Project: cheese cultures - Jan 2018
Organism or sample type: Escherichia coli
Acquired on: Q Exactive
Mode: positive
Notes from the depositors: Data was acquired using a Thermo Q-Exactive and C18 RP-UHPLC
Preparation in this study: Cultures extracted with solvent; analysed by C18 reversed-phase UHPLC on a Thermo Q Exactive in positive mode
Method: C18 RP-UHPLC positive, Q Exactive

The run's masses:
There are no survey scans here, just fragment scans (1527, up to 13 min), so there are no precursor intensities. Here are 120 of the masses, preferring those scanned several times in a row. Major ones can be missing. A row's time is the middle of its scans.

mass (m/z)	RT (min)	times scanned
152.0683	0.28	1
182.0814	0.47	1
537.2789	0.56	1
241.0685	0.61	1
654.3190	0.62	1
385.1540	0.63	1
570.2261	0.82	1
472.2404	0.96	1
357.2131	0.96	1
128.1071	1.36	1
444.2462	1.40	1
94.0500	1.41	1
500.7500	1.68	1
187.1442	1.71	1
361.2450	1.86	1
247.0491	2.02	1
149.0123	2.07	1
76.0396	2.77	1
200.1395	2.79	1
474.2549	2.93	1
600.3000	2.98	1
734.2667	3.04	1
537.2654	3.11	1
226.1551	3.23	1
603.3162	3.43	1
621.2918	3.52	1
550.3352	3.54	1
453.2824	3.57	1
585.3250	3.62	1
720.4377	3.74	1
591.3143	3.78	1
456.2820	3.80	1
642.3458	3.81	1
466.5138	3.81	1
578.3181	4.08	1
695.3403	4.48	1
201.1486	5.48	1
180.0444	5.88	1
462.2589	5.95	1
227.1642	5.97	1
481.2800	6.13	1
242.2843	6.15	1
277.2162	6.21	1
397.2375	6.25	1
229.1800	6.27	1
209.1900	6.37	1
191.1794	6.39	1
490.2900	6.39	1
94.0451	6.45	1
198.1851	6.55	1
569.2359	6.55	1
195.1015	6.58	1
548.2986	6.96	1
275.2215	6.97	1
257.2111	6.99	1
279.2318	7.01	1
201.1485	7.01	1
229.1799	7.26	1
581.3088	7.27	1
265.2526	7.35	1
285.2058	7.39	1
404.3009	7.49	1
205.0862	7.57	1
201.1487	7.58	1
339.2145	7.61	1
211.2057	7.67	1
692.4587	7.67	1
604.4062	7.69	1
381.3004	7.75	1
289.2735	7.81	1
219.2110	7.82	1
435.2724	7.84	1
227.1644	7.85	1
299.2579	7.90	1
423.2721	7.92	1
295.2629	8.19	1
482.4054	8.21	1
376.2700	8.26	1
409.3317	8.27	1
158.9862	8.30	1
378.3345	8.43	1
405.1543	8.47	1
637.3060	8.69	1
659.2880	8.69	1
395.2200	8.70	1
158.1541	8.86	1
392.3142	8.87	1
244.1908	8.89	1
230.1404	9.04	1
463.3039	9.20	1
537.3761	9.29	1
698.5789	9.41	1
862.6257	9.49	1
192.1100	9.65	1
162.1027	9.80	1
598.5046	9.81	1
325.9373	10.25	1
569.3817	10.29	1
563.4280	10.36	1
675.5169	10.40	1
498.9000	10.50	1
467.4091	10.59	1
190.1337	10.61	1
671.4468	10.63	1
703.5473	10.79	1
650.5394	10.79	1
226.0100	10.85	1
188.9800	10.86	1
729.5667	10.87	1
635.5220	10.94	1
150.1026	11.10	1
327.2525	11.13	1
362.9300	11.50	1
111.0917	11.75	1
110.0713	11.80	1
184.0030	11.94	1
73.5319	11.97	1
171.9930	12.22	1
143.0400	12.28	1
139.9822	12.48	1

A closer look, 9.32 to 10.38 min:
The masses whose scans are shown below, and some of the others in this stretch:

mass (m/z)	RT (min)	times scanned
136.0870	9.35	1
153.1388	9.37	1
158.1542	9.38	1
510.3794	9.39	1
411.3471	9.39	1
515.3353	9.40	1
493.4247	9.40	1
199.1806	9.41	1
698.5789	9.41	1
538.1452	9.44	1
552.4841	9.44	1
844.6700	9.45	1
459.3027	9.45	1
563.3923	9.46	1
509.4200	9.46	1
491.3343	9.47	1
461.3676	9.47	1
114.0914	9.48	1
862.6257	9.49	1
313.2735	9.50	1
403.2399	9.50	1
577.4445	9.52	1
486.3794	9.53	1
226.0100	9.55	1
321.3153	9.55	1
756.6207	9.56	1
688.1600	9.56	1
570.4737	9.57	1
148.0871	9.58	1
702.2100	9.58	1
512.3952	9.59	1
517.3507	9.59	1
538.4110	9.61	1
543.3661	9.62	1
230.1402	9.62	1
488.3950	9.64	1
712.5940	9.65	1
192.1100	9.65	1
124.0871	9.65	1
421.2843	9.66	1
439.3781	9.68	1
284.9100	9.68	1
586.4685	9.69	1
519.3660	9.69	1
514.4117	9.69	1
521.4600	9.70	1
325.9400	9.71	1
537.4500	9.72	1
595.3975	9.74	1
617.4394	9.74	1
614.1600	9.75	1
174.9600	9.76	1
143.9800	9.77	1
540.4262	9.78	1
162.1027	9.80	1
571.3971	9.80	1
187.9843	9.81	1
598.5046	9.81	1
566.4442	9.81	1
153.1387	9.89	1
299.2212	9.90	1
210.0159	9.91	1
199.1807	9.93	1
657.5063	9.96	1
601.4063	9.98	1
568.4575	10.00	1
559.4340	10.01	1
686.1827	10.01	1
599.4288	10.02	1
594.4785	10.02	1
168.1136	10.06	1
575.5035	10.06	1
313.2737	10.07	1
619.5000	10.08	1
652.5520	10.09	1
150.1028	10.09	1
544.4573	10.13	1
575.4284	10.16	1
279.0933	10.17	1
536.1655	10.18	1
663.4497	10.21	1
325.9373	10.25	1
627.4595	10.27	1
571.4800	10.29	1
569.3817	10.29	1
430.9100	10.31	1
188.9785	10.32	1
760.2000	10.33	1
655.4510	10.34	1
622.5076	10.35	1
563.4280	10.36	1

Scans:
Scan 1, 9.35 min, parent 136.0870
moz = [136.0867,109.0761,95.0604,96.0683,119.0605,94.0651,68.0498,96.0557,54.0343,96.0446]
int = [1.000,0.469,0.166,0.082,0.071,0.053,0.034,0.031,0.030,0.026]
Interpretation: Composition C7H10N3+; not identified further. Estimated probability 1.00.
Annotated peaks:
54.0343: C3H4N+
68.0498: C4H6N+
94.0651: C6H8N+
95.0604: C5H7N2+
96.0557: C4H6N3+
109.0761: C6H9N2+
119.0605: C7H7N2+
136.0867: precursor

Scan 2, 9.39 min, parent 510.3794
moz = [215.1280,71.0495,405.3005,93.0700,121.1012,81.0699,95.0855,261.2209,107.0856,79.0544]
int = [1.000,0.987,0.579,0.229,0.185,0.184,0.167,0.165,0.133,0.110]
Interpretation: Composition C29H52NO6+; not identified further. Estimated probability 1.00.
Annotated peaks:
71.0495: C4H7O+
79.0544: C6H7+
81.0699: C6H9+
93.0700: C7H9+
95.0855: C7H11+
107.0856: C8H11+
121.1012: C9H13+
215.1280: C11H19O4+
261.2209: C18H29O+
405.3005: C25H41O4+

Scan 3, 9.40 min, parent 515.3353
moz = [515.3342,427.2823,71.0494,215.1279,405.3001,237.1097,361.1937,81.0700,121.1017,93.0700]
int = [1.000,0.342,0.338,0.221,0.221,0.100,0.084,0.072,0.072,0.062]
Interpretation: Best ion formula, uncertain: C29H48NaO6+. Estimated probability 0.65.
Annotated peaks:
71.0494: C4H7O+
81.0700: C6H9+
93.0700: C7H9+
121.1017: C9H13+
215.1279: C11H19O4+
237.1097: C11H18NaO4+
405.3001: C25H41O4+
427.2823: C25H40NaO4+
515.3342: precursor

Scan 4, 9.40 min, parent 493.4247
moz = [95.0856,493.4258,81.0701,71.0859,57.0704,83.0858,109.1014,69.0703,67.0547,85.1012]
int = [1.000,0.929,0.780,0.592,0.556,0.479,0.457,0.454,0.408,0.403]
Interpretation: Composition C31H57O4+; not identified further. Estimated probability 1.00.
Annotated peaks:
57.0704: C4H9+
67.0547: C5H7+
69.0703: C5H9+
71.0859: C5H11+
81.0701: C6H9+
83.0858: C6H11+
85.1012: C6H13+
95.0856: C7H11+
109.1014: C8H13+
493.4258: precursor

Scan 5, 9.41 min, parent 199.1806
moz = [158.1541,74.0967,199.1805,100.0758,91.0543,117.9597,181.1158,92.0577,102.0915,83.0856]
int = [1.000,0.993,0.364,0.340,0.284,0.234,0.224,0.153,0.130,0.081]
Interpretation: Composition C11H23N2O+; not identified further. Estimated probability 0.99.
Annotated peaks:
74.0967: C4H12N+
83.0856: C6H11+
91.0543: C7H7+
100.0758: C5H10NO+
102.0915: C5H12NO+
158.1541: C9H20NO+
199.1805: precursor

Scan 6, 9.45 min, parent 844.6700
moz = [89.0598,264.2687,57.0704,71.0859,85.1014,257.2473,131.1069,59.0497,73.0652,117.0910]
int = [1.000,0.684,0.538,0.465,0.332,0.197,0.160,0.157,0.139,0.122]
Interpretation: Composition C44H94NO13+; not identified further. Estimated probability 0.91.
Annotated peaks:
57.0704: C4H9+
59.0497: C3H7O+
71.0859: C5H11+
73.0652: C4H9O+
85.1014: C6H13+
117.0910: C6H13O2+
131.1069: C7H15O2+
257.2473: C16H33O2+
264.2687: C18H34N+

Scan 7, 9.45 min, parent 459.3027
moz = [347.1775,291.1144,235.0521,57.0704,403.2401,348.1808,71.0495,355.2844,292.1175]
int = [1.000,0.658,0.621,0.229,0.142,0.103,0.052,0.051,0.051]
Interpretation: Likely formula C28H43O3P ([M+H]+, ion C28H44O3P+). Estimated probability 0.90. Class: Benzene and substituted derivatives.
Structure candidates for C28H43O3P [M+H]+, most likely first:
bis(2,4-ditert-butylphenyl) hydrogen phosphite, CC(C)(C)c1ccc(OP(O)Oc2ccc(C(C)(C)C)cc2C(C)(C)C)c(C(C)(C)C)c1 0.49
bis(3,5-ditert-butylphenyl) hydrogen phosphite, CC(C)(C)c1cc(OP(O)Oc2cc(C(C)(C)C)cc(C(C)(C)C)c2)cc(C(C)(C)C)c1 0.03
bis(3,4-ditert-butylphenyl) hydrogen phosphite, CC(C)(C)c1ccc(OP(O)Oc2ccc(C(C)(C)C)c(C(C)(C)C)c2)cc1C(C)(C)C 0.03
not listed 0.45
Annotated peaks:
57.0704: C4H9+
235.0521: C12H12O3P+
291.1144: C16H20O3P+
347.1775: C20H28O3P+
403.2401: C24H36O3P+

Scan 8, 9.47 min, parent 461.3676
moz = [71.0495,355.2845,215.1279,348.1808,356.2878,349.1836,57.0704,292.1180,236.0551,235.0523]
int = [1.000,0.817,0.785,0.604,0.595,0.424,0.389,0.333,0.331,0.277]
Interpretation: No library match. No confident formula. Low-mass fragments fit 71.0495 C4H7O+, 57.0704 C4H9+.

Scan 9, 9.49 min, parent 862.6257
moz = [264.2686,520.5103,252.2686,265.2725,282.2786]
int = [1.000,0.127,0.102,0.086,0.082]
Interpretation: [M+H]+ of Hex2Cer 18:1;O2/16:0, C46H87NO13; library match, given at the level the spectrum supports.
Annotated peaks:
252.2686: C17H34N+
264.2686: C18H34N+
282.2786: C18H36NO+
520.5103: C34H66NO2+

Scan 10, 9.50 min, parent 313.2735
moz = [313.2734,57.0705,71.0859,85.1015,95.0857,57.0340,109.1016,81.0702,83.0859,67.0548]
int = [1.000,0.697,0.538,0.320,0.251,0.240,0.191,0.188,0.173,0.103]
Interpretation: Composition C19H37O3+; not identified further. Estimated probability 1.00. Class: Glycerolipids.
Annotated peaks:
57.0340: C3H5O+
57.0705: C4H9+
67.0548: C5H7+
71.0859: C5H11+
81.0702: C6H9+
83.0859: C6H11+
85.1015: C6H13+
95.0857: C7H11+
109.1016: C8H13+
313.2734: precursor

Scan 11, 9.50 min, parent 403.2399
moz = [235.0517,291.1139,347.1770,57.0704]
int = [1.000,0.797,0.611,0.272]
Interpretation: Likely formula C24H35O3P ([M+H]+, ion C24H36O3P+). Estimated probability 0.97.
Structure candidates for C24H35O3P [M+H]+, most likely first:
CC(C)(C)c1ccc(OP(O)Oc2ccc(C(C)(C)C)cc2C(C)(C)C)cc1 0.12
CC(C)(C)c1ccc(OP(O)Oc2ccccc2C(C)(C)C)c(C(C)(C)C)c1 0.09
CCCCOP(Oc1ccc(C(C)(C)C)cc1)Oc1ccc(C(C)(C)C)cc1 (in silico) 0.04
not listed 0.75
Annotated peaks:
57.0704: C4H9+
235.0517: C12H12O3P+
291.1139: C16H20O3P+
347.1770: C20H28O3P+

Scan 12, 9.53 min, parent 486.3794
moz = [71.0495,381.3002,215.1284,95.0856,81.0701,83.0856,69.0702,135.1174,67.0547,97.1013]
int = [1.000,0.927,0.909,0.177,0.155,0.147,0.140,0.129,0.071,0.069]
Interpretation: Best ion formula, uncertain: C27H52NO6+. Estimated probability 0.55.
Annotated peaks:
67.0547: C5H7+
69.0702: C5H9+
71.0495: C4H7O+
81.0701: C6H9+
83.0856: C6H11+
95.0856: C7H11+
97.1013: C7H13+
135.1174: C10H15+
215.1284: C11H19O4+
381.3002: C23H41O4+

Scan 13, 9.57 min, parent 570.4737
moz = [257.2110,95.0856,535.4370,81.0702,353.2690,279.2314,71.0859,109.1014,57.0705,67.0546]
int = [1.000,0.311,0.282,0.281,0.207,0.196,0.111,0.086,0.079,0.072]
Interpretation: Composition C33H64NO6+; not identified further. Estimated probability 0.99.
Annotated peaks:
57.0705: C4H9+
67.0546: C5H7+
71.0859: C5H11+
81.0702: C6H9+
95.0856: C7H11+
109.1014: C8H13+
257.2110: C15H29O3+
279.2314: C18H31O2+
353.2690: C21H37O4+
535.4370: C33H59O5+

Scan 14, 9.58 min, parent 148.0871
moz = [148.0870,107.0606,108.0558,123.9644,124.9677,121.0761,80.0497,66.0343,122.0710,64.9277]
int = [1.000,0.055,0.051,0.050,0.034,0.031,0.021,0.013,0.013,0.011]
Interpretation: Composition C8H10N3+; not identified further. Estimated probability 1.00.
Annotated peaks:
66.0343: C4H4N+
80.0497: C5H6N+
107.0606: C6H7N2+
108.0558: C5H6N3+
121.0761: C7H9N2+
122.0710: C6H8N3+
148.0870: precursor

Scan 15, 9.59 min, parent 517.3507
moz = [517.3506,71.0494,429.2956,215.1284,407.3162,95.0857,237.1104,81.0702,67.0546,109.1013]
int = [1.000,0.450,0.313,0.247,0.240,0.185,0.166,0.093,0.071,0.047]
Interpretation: Best ion formula, uncertain: C29H50NaO6+. Estimated probability 0.54.
Annotated peaks:
67.0546: C5H7+
71.0494: C4H7O+
81.0702: C6H9+
95.0857: C7H11+
109.1013: C8H13+
215.1284: C11H19O4+
237.1104: C11H18NaO4+
407.3162: C25H43O4+
517.3506: precursor

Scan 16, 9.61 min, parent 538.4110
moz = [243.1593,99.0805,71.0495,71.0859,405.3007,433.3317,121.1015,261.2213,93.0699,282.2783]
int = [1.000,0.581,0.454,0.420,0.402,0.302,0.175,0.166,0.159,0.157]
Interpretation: Composition C31H56NO6+; not identified further. Estimated probability 1.00.
Annotated peaks:
71.0495: C4H7O+
71.0859: C5H11+
93.0699: C7H9+
99.0805: C6H11O+
121.1015: C9H13+
243.1593: C13H23O4+
261.2213: C18H29O+
282.2783: C18H36NO+
405.3007: C25H41O4+
433.3317: C27H45O4+

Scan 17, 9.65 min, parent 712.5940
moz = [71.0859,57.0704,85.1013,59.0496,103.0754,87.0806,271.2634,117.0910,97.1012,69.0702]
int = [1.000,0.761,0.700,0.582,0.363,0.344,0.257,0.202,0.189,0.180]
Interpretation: Likely formula C38H78O10 ([M+NH4]+, ion C38H82NO10+). Estimated probability 0.97. Class: Organooxygen compounds.
Structure candidates for C38H78O10 [M+NH4]+, most likely first:
CCCCCCCCCCCCCCOCC(C)OCC(C)OCC(C)OCC(C)OCC(C)OCC(C)OCCOCCOCCO 0.16
not listed 0.84
Annotated peaks:
57.0704: C4H9+
59.0496: C3H7O+
69.0702: C5H9+
71.0859: C5H11+
85.1013: C6H13+
87.0806: C5H11O+
97.1012: C7H13+
103.0754: C5H11O2+
117.0910: C6H13O2+
271.2634: C17H35O2+

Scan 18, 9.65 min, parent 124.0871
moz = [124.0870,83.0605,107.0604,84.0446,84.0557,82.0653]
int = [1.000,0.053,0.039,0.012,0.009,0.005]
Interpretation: Composition C6H10N3+; not identified further. Estimated probability 1.00.
Annotated peaks:
82.0653: C5H8N+
83.0605: C4H7N2+
84.0557: C3H6N3+
107.0604: C6H7N2+
124.0870: precursor

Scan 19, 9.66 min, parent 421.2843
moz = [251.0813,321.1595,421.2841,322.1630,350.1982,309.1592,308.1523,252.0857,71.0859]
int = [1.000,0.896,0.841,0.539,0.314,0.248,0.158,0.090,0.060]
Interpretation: Likely formula C27H36N2O2 ([M+H]+, ion C27H37N2O2+). Estimated probability 0.98.
Structure candidates for C27H36N2O2 [M+H]+, most likely first:
1-(2-ethylhexylamino)-4-(pentylamino)anthracene-9,10-dione, CCCCCNc1ccc(NCC(CC)CCCC)c2c1C(=O)c1ccccc1C2=O 0.10
CCCCCCCCNc1ccc(NCCCCC)c2c1C(=O)c1ccccc1C2=O (in silico) 0.09
CCCCC(CC)CNc1ccc(NCCC(C)C)c2c1C(=O)c1ccccc1C2=O 0.09
not listed 0.72
Annotated peaks:
71.0859: C5H11+
251.0813: C15H11N2O2+
308.1523: C19H20N2O2+•
309.1592: C19H21N2O2+
321.1595: C20H21N2O2+
350.1982: C22H26N2O2+•
421.2841: precursor

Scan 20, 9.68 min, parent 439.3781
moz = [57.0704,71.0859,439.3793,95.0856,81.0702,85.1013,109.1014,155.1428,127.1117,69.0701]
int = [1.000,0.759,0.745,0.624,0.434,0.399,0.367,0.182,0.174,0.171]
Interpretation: Likely formula C27H52O5 ([M+H-H2O]+, ion C27H51O4+). Estimated probability 0.91.
Annotated peaks:
57.0704: C4H9+
69.0701: C5H9+
71.0859: C5H11+
81.0702: C6H9+
85.1013: C6H13+
95.0856: C7H11+
109.1014: C8H13+
127.1117: C8H15O+
155.1428: C10H19O+
439.3793: precursor

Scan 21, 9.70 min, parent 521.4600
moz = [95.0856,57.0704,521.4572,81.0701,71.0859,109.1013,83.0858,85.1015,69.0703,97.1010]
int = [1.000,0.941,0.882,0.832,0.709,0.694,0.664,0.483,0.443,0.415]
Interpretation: Likely formula C33H62O5 ([M+H-H2O]+, ion C33H61O4+). Estimated probability 0.96. Class: Glycerolipids.
Annotated peaks:
57.0704: C4H9+
69.0703: C5H9+
71.0859: C5H11+
81.0701: C6H9+
83.0858: C6H11+
85.1015: C6H13+
95.0856: C7H11+
97.1010: C7H13+
109.1013: C8H13+
521.4572: precursor

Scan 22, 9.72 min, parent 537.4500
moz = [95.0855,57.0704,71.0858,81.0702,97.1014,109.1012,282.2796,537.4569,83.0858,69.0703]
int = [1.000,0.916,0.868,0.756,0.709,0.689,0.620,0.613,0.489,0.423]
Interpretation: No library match. No confident formula. Low-mass fragments fit 109.1012 C8H13+, 97.1014 C7H13+, 95.0855 C7H11+, 83.0858 C6H11+, 81.0702 C6H9+, 71.0858 C5H11+, 69.0703 C5H9+, 57.0704 C4H9+.

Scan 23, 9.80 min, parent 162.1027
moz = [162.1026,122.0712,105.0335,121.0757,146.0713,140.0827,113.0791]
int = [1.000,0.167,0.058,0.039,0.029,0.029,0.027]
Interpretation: Composition C9H12N3+; not identified further. Estimated probability 1.00.
Annotated peaks:
121.0757: C7H9N2+
122.0712: C6H8N3+
146.0713: C8H8N3+
162.1026: precursor

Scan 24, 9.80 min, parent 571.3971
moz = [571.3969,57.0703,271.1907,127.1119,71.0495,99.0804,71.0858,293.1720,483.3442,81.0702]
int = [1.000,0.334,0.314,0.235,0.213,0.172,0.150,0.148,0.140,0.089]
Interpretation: Likely formula C33H56O6 ([M+Na]+, ion C33H56NaO6+). Estimated probability 0.98. Class: Glycerolipids.
Annotated peaks:
57.0703: C4H9+
71.0495: C4H7O+
71.0858: C5H11+
81.0702: C6H9+
99.0804: C6H11O+
127.1119: C8H15O+
271.1907: C15H27O4+
293.1720: C15H26NaO4+
483.3442: C29H48NaO4+
571.3969: precursor

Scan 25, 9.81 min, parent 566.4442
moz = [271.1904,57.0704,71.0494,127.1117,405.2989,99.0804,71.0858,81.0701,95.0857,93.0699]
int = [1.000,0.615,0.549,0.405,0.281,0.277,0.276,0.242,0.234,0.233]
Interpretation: [M+NH4]+ of TG 30:3, C33H56O6 (rule-based lipid annotation).
Annotated peaks:
57.0704: C4H9+
71.0494: C4H7O+
71.0858: C5H11+
81.0701: C6H9+
93.0699: C7H9+
95.0857: C7H11+
99.0804: C6H11O+
127.1117: C8H15O+
271.1904: C15H27O4+
405.2989: C25H41O4+

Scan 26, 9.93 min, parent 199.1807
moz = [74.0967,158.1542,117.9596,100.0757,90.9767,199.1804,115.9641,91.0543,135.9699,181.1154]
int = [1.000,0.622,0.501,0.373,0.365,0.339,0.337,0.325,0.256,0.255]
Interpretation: Composition C11H23N2O+; not identified further. Estimated probability 0.96.
Annotated peaks:
74.0967: C4H12N+
91.0543: C7H7+
100.0757: C5H10NO+
158.1542: C9H20NO+
199.1804: precursor

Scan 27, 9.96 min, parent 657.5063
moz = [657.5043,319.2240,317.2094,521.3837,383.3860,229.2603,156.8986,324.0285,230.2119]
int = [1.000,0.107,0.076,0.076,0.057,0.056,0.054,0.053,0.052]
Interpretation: Best ion formula, uncertain: C39H70NaO6+. Another ion of the same compound would help confirm this.

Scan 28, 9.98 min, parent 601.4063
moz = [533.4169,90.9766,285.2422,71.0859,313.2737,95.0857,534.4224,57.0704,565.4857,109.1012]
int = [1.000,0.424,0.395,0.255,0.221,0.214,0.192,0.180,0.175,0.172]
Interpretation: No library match. No confident formula. Low-mass fragments fit 109.1012 C8H13+, 95.0857 C7H11+, 71.0859 C5H11+, 57.0704 C4H9+.

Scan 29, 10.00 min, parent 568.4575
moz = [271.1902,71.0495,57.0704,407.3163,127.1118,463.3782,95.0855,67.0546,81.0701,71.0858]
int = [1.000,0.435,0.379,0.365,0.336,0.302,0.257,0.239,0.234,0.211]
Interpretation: Level 3: TG 30:2 | C33H58O6 | [M+NH4]+. Sum composition; the individual chains are not resolved.
Annotated peaks:
57.0704: C4H9+
67.0546: C5H7+
71.0495: C4H7O+
71.0858: C5H11+
81.0701: C6H9+
95.0855: C7H11+
127.1118: C8H15O+
271.1902: C15H27O4+
407.3163: C25H43O4+
463.3782: C29H51O4+

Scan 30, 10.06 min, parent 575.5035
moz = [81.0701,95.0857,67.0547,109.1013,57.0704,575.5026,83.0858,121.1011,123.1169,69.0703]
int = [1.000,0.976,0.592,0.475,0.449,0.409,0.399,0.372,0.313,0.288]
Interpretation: Likely formula C37H68O5 ([M+H-H2O]+, ion C37H67O4+). Estimated probability 0.92.
Annotated peaks:
57.0704: C4H9+
67.0547: C5H7+
69.0703: C5H9+
81.0701: C6H9+
83.0858: C6H11+
95.0857: C7H11+
109.1013: C8H13+
121.1011: C9H13+
123.1169: C9H15+
575.5026: precursor

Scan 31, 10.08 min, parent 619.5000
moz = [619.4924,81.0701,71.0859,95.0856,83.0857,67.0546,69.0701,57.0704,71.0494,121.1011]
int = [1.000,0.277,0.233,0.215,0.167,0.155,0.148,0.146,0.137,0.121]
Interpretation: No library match. No confident formula. Low-mass fragments fit 121.1011 C9H13+, 95.0856 C7H11+, 83.0857 C6H11+, 81.0701 C6H9+, 71.0859 C5H11+, 71.0494 C4H7O+, 69.0701 C5H9+, 67.0546 C5H7+, 57.0704 C4H9+.

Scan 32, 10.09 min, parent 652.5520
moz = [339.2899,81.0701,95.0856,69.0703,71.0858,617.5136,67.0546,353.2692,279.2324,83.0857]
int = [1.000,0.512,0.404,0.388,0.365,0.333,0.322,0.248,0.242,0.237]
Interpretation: Composition C39H74NO6+; not identified further. Estimated probability 1.00.
Annotated peaks:
67.0546: C5H7+
69.0703: C5H9+
71.0858: C5H11+
81.0701: C6H9+
83.0857: C6H11+
95.0856: C7H11+
279.2324: C18H31O2+
339.2899: C21H39O3+
353.2692: C21H37O4+
617.5136: C39H69O5+

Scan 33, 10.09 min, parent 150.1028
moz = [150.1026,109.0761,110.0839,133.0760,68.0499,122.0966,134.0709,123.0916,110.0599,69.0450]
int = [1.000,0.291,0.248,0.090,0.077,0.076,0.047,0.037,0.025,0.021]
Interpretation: Composition C8H12N3+; not identified further. Estimated probability 1.00.
Annotated peaks:
68.0499: C4H6N+
69.0450: C3H5N2+
109.0761: C6H9N2+
123.0916: C7H11N2+
133.0760: C8H9N2+
134.0709: C7H8N3+
150.1026: precursor

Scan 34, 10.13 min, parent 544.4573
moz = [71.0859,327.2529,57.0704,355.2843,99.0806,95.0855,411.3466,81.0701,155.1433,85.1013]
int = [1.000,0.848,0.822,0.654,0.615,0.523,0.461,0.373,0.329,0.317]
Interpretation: Likely formula C31H58O6 ([M+NH4]+, ion C31H62NO6+). Estimated probability 0.95.
Annotated peaks:
57.0704: C4H9+
71.0859: C5H11+
81.0701: C6H9+
85.1013: C6H13+
95.0855: C7H11+
99.0806: C6H11O+
155.1433: C10H19O+
327.2529: C19H35O4+
355.2843: C21H39O4+
411.3466: C25H47O4+

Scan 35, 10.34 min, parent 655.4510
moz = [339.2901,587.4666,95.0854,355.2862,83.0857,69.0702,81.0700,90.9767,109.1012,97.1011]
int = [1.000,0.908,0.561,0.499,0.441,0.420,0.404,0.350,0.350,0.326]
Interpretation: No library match. No confident formula. Low-mass fragments fit 109.1012 C8H13+, 97.1011 C7H13+, 95.0854 C7H11+, 83.0857 C6H11+, 81.0700 C6H9+, 69.0702 C5H9+.

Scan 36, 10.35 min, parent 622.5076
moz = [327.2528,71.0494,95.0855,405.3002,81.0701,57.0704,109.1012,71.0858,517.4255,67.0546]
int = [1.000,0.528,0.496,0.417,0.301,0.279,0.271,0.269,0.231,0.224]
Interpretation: [M+NH4]+ of TG 34:3, C37H64O6 (rule-based lipid annotation). Only the total of carbons and double bonds is known.
Annotated peaks:
57.0704: C4H9+
67.0546: C5H7+
71.0494: C4H7O+
71.0858: C5H11+
81.0701: C6H9+
95.0855: C7H11+
109.1012: C8H13+
327.2528: C19H35O4+
405.3002: C25H41O4+
517.4255: C33H57O4+

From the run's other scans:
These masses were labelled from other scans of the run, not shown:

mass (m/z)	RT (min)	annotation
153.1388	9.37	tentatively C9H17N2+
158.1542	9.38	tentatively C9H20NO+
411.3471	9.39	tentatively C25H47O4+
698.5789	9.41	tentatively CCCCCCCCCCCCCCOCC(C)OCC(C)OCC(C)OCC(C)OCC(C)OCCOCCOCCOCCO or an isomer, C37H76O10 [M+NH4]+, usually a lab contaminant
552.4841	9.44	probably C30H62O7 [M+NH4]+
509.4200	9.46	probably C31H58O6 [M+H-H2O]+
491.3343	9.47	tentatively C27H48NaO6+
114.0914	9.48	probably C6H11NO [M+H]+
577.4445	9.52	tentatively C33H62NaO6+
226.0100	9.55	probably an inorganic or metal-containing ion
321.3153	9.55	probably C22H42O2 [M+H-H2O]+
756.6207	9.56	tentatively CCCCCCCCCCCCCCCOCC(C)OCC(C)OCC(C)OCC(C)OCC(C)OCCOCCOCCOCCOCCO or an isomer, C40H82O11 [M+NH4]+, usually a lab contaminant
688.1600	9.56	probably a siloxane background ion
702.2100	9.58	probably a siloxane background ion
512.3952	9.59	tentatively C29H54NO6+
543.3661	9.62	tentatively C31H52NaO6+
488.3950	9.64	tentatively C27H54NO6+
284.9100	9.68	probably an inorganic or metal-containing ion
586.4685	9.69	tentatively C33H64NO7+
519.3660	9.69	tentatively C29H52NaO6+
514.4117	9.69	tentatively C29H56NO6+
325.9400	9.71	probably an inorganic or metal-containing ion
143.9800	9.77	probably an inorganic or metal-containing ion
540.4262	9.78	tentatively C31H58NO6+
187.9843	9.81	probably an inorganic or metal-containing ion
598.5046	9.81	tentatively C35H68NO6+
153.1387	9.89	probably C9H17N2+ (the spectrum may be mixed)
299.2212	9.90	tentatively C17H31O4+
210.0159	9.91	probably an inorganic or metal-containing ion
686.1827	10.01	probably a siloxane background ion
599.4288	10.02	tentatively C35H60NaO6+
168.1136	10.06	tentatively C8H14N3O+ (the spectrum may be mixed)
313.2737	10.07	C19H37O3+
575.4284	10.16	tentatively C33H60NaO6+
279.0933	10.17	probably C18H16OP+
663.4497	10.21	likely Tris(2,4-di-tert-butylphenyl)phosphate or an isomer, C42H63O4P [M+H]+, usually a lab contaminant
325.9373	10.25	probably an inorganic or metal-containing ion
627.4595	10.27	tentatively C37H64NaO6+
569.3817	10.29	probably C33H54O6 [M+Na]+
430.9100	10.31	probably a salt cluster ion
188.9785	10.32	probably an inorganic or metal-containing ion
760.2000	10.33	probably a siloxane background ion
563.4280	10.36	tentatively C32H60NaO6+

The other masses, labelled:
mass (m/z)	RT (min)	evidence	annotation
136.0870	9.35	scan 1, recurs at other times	C7H10N3+ (perhaps background, or a peak's tail)
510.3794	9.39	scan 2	C29H52NO6+
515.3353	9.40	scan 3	tentatively C29H48NaO6+
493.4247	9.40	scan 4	C31H57O4+
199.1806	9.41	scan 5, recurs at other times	C11H23N2O+ (perhaps background, or a peak's tail)
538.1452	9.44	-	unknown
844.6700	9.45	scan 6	C44H94NO13+
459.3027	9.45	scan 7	probably C28H43O3P [M+H]+
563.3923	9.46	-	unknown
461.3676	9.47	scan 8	unknown
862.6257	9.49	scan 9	putatively Hex2Cer 18:1;O2/16:0, C46H87NO13 [M+H]+
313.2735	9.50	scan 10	C19H37O3+
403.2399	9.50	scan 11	probably C24H35O3P [M+H]+
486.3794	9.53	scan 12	tentatively C27H52NO6+
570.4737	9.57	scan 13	C33H64NO6+
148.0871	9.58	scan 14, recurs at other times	C8H10N3+ (perhaps background, or a peak's tail)
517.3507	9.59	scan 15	tentatively C29H50NaO6+
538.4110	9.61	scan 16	C31H56NO6+
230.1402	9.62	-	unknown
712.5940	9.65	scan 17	probably C38H78O10 [M+NH4]+
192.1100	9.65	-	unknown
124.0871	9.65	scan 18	C6H10N3+
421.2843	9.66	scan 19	probably C27H36N2O2 [M+H]+
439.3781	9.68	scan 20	probably C27H52O5 [M+H-H2O]+
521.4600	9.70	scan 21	probably C33H62O5 [M+H-H2O]+
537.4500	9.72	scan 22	unknown
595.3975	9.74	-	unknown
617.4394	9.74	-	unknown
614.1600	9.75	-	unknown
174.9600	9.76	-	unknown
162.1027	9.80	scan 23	C9H12N3+
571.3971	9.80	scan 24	probably C33H56O6 [M+Na]+
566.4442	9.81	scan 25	TG 30:3, C33H56O6 [M+NH4]+
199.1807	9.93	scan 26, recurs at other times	C11H23N2O+ (perhaps background, or a peak's tail)
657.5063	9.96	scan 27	tentatively C39H70NaO6+
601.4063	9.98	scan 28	unknown
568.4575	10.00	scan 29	TG 30:2, C33H58O6 [M+NH4]+
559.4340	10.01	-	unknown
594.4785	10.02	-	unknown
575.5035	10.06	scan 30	probably C37H68O5 [M+H-H2O]+
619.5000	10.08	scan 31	unknown
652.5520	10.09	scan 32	C39H74NO6+
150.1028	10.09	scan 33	C8H12N3+
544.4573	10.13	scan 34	probably C31H58O6 [M+NH4]+
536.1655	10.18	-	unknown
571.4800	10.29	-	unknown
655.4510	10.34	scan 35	unknown
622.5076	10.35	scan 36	TG 34:3, C37H64O6 [M+NH4]+